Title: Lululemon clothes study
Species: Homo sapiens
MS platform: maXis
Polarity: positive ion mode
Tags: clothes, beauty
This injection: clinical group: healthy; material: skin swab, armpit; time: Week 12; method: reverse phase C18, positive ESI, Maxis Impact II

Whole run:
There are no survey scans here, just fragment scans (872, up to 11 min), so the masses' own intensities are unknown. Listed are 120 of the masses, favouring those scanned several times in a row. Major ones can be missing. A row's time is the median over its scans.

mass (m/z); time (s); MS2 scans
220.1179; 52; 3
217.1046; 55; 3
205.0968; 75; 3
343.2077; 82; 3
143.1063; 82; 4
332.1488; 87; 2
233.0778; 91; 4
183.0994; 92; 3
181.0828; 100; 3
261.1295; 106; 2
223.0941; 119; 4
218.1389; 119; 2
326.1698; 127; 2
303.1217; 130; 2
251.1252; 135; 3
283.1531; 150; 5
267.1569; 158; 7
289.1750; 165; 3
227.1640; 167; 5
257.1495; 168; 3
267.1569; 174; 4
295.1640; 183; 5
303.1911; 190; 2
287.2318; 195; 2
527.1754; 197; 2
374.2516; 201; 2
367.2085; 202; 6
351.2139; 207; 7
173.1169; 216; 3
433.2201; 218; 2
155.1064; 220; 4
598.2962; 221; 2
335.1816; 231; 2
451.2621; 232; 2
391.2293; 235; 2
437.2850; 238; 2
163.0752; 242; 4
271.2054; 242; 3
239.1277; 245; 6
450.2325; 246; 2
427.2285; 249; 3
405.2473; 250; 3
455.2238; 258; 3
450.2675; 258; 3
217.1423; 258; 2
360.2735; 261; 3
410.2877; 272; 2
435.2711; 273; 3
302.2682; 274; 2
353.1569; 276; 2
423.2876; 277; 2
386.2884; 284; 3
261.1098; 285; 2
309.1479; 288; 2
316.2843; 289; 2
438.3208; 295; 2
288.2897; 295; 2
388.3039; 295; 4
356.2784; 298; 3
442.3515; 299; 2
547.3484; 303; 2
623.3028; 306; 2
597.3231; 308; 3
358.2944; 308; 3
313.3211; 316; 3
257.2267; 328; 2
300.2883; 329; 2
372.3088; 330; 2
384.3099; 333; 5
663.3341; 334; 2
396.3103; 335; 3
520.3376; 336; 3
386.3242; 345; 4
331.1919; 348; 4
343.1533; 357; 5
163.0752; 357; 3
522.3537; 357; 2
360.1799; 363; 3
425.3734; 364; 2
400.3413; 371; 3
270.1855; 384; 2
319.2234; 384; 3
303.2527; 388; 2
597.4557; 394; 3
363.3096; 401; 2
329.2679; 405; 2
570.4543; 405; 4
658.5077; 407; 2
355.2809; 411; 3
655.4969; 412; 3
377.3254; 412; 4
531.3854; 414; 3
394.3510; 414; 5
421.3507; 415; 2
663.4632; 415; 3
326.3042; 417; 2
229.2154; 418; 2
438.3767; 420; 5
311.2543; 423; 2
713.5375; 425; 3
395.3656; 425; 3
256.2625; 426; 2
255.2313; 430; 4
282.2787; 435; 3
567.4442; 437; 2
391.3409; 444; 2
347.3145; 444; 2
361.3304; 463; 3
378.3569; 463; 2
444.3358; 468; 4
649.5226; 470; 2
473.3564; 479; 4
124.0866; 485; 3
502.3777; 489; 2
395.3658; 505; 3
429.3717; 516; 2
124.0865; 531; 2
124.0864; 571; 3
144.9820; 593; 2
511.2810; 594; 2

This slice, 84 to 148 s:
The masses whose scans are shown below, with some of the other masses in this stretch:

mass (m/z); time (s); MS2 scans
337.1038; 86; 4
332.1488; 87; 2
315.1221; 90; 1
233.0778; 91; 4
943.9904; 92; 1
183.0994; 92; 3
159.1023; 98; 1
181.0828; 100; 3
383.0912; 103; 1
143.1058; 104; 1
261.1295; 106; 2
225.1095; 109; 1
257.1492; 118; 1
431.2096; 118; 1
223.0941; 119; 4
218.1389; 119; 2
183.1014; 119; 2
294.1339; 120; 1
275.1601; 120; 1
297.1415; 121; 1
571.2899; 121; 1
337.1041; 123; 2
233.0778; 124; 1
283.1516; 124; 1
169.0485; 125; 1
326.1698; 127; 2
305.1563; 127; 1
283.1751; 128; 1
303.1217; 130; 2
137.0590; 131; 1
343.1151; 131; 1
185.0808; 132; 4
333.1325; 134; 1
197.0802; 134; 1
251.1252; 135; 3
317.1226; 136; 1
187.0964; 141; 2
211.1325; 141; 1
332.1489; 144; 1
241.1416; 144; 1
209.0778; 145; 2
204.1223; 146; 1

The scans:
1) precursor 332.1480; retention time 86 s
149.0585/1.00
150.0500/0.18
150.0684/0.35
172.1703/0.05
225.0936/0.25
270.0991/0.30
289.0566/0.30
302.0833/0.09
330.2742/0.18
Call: [M+NH4]+ of C18H18O5, probably Diethylene glycol dibenzoate, O=C(OCCOCCOC(=O)c1ccccc1)c1ccccc1. A better scan would help confirm this.
Candidates for C18H18O5 [M+NH4]+, with the chance of each:
Diethylene glycol dibenzoate, O=C(OCCOCCOC(=O)c1ccccc1)c1ccccc1 0.79
not listed 0.21
Peak formulas, by exact mass:
225.0936 C15H13O2+ (loss of C3H9NO3)
149.0585 C9H9O2+ (loss of C9H13NO3)

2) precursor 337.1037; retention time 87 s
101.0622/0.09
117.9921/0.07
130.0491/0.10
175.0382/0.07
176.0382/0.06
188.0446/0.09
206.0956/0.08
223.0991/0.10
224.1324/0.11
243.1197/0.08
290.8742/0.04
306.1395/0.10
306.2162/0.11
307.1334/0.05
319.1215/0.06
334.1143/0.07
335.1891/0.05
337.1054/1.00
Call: The ion is C18H18NaO5+. Another ion of the same compound would help confirm this.

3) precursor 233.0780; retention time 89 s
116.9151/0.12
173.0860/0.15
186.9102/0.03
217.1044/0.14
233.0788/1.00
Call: The ion is C11H14NaO4+. Another ion of the same compound would help confirm this.

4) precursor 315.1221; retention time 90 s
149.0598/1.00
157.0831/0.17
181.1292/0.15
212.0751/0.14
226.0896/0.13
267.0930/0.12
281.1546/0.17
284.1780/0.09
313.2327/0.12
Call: Appears at about the same time as scan 1, and together they fit one molecule, C18H18O5, as [M+NH4]+ there and [M+H]+ here. [M+H]+ of C18H18O5, probably Diethylene glycol dibenzoate, O=C(OCCOCCOC(=O)c1ccccc1)c1ccccc1. A better scan would help confirm this.
Candidates for C18H18O5 [M+H]+, with the chance of each:
Diethylene glycol dibenzoate, O=C(OCCOCCOC(=O)c1ccccc1)c1ccccc1 0.77
not listed 0.23
Peak formulas, by exact mass:
149.0598 C9H9O2+ (loss of C9H10O3)

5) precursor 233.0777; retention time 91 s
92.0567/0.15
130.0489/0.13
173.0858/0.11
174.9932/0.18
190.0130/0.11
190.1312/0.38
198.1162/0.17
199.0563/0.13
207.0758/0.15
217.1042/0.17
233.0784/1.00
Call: Best ion formula, uncertain: C11H14NaO4+. Another ion of the same compound would help confirm this. Much of the strong signal is not assigned to this ion.

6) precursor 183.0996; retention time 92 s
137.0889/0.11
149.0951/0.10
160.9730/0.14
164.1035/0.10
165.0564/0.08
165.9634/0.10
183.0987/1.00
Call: Best ion formula, uncertain: C8H16NaO3+. A better scan would help confirm this.

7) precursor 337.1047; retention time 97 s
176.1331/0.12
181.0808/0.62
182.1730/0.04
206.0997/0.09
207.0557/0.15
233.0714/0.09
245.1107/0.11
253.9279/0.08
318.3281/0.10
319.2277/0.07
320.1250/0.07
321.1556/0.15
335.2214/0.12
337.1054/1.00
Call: Best ion formula, uncertain: C18H18NaO5+. Another ion of the same compound would help confirm this.

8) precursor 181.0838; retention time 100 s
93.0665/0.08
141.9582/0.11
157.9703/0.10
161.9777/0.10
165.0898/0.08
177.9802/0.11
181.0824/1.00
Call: Best ion formula, uncertain: C8H14NaO3+. Another ion of the same compound would help confirm this.

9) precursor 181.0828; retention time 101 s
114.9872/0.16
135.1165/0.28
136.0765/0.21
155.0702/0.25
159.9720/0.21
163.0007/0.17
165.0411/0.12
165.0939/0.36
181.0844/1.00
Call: The ion is C8H14NaO3+. Another ion of the same compound would help confirm this.

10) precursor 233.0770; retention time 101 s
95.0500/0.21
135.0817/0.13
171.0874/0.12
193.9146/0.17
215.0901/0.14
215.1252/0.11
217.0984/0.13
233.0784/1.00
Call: Best ion formula, uncertain: C11H14NaO4+. Another ion of the same compound would help confirm this.

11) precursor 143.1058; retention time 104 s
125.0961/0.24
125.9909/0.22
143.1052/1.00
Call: Ion C8H15O2+, likely [M+H]+ of C8H14O2; structure open. A better scan would help confirm this.
Candidates for C8H14O2 [M+H]+, with the chance of each:
1-(2-methyloxolan-2-yl)prop-2-en-1-ol, C=CC(O)C1(C)CCCO1 0.11
1-(5-methyloxolan-2-yl)propan-2-one, CC(=O)CC1CCC(C)O1 0.06
1-[(3S,5R)-5-methyloxolan-3-yl]propan-2-one, CC(=O)CC1COC(C)C1 0.04
not listed 0.79
Peak formulas, by exact mass:
143.1052 C8H15O2+ precursor
125.0961 C8H13O+ (loss of H2O)

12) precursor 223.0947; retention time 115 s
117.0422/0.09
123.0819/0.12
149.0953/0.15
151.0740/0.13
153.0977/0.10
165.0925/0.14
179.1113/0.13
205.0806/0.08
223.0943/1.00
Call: Best ion formula, uncertain: C10H16NaO4+. Another ion of the same compound would help confirm this.
Peak formulas, by exact mass:
223.0943 C10H16NaO4+ precursor
165.0925 C10H13O2+
123.0819 C8H11O+ (loss of C2H5NaO3)

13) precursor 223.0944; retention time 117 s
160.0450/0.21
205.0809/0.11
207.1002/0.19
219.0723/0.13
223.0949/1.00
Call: The ion is C10H16NaO4+. A better scan would help confirm this.

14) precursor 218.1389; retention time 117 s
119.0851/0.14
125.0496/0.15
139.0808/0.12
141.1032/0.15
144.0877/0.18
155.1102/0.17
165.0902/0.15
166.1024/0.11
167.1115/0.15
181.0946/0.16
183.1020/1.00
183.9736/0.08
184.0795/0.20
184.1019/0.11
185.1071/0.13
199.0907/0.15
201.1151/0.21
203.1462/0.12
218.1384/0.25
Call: Best ion formula, uncertain: C10H20NO4+. Much of the strong signal is not assigned to this ion.

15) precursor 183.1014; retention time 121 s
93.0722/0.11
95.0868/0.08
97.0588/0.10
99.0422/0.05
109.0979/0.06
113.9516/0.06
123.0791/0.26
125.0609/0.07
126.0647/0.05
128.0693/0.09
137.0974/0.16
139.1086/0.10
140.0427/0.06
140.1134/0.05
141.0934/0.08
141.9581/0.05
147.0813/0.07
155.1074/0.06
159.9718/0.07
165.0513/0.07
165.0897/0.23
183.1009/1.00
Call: The ion is C10H15O3+. A better scan would help confirm this.

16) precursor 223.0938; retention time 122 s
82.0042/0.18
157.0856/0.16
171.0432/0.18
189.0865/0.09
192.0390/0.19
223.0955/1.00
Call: Best ion formula, uncertain: C10H16NaO4+.
Peak formulas, by exact mass:
223.0955 C10H16NaO4+ precursor
157.0856 C8H13O3+ (loss of C2H3NaO)

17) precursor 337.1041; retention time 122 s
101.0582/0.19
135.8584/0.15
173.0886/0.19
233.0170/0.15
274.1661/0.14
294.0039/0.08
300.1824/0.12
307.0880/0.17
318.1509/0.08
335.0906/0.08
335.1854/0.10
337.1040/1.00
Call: The ion is C18H18NaO5+. Another ion of the same compound would help confirm this.

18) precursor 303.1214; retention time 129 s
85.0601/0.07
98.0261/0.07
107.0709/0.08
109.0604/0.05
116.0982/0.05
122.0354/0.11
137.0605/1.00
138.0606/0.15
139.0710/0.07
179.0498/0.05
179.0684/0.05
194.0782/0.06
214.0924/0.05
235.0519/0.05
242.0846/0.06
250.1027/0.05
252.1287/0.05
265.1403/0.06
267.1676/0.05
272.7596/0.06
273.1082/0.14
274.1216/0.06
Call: Ion C17H19O5+, likely [M+H]+ of C17H18O5; structure open.
Peak formulas, by exact mass:
179.0684 C10H11O3+ (loss of C7H8O2)
137.0605 C8H9O2+ (loss of C9H10O3)
107.0709 C4H11O3+ (loss of C13H8O2)

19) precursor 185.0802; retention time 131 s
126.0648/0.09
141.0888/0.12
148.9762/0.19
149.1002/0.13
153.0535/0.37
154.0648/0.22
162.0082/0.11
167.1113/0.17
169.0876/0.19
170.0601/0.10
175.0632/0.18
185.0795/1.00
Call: Ion C9H13O4+, likely [M+H]+ of C9H12O4; structure open.

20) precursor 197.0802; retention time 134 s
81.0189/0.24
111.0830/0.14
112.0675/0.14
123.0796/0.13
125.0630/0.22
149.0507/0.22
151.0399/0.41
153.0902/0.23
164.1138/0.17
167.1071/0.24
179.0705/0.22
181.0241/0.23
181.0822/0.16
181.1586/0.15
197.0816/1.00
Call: Best ion formula, uncertain: C10H13O4+.

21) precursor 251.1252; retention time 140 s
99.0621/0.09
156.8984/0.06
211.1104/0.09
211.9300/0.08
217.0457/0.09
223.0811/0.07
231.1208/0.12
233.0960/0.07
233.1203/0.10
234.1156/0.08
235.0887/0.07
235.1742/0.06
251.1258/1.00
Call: Best ion formula, uncertain: C12H20NaO4+. A better scan would help confirm this.

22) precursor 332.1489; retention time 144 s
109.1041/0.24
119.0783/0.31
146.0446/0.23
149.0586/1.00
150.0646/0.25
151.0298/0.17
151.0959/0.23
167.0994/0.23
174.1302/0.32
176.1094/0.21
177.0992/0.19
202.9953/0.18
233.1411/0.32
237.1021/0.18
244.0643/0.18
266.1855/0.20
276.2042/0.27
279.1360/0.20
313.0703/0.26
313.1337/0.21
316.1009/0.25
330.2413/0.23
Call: Best ion formula, uncertain: C18H22NO5+.

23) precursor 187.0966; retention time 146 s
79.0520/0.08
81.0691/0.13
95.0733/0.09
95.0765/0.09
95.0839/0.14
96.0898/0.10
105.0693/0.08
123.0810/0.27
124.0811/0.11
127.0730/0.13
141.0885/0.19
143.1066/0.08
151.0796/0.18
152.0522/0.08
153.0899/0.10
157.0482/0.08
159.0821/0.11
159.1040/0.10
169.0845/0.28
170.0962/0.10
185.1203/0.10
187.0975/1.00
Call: Ion C9H15O4+, likely [M+H]+ of C9H14O4; structure open.

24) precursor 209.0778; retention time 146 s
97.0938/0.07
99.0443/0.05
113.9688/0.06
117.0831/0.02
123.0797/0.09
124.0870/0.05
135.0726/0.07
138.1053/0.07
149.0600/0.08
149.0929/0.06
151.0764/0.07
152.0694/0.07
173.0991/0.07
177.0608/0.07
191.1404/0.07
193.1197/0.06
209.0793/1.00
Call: Appears at about the same time as scan 23, and the two masses fit one molecule, C9H14O4, as [M+H]+ there and [M+Na]+ here. The ion is then C9H14NaO4+.

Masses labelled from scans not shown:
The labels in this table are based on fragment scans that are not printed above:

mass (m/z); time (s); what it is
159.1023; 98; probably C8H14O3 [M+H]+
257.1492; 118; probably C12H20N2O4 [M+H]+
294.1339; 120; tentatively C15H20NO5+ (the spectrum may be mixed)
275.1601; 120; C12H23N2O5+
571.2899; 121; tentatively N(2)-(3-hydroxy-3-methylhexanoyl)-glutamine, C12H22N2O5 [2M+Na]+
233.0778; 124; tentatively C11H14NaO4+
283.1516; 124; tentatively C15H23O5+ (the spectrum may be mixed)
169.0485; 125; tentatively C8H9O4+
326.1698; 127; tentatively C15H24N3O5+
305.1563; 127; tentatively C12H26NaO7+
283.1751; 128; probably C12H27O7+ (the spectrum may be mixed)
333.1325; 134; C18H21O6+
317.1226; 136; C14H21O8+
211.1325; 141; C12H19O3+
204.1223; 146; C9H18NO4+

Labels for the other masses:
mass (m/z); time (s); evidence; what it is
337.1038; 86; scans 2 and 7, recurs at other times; probably C18H18NaO5+ (perhaps background, or a peak's tail)
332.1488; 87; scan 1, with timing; probably [M+NH4]+ of the molecule that gives 315.1221 (likely Diethylene glycol dibenzoate), usually a lab contaminant
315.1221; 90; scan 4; likely Diethylene glycol dibenzoate, C18H18O5 [M+H]+, usually a lab contaminant
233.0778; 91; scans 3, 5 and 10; probably C11H14NaO4+
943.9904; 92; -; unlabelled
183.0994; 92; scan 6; tentatively C8H16NaO3+
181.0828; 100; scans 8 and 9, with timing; probably [M+Na]+ of the molecule that gives 159.1023 (C8H14O3)
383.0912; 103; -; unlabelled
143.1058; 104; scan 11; probably C8H14O2 [M+H]+
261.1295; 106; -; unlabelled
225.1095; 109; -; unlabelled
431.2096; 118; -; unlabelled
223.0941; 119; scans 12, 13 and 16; tentatively C10H16NaO4+
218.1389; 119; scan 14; tentatively C10H20NO4+ (the spectrum may be mixed)
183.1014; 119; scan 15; probably C10H15O3+
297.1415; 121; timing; probably [M+Na]+ of the molecule that gives 571.2899 (tentatively N(2)-(3-hydroxy-3-methylhexanoyl)-glutamine)
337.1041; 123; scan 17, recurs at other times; probably C18H18NaO5+ (perhaps background, or a peak's tail)
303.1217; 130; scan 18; probably C17H18O5 [M+H]+
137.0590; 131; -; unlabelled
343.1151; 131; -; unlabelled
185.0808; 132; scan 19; probably C9H12O4 [M+H]+
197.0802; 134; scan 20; tentatively C10H13O4+
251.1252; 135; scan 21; tentatively C12H20NaO4+
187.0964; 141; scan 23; probably C9H14O4 [M+H]+
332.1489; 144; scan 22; tentatively C18H22NO5+
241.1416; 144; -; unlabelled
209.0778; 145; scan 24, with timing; probably [M+Na]+ of the molecule that gives 187.0964 (C9H14O4)

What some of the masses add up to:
- At 90 s, 2 masses probably come from one molecule, likely Diethylene glycol dibenzoate (C18H18O5), usually a lab contaminant: 315.1221 [M+H]+ and 332.1488 [M+NH4]+.
- At 98 s, 2 masses probably come from one molecule, C8H14O3: 159.1023 [M+H]+ and 181.0828 [M+Na]+.
- At 121 s, 2 masses probably come from one molecule, tentatively N(2)-(3-hydroxy-3-methylhexanoyl)-glutamine (C12H22N2O5): 571.2899 [2M+Na]+ and 297.1415 [M+Na]+.
- At 141 s, 2 masses probably come from one molecule, C9H14O4: 187.0964 [M+H]+ and 209.0778 [M+Na]+.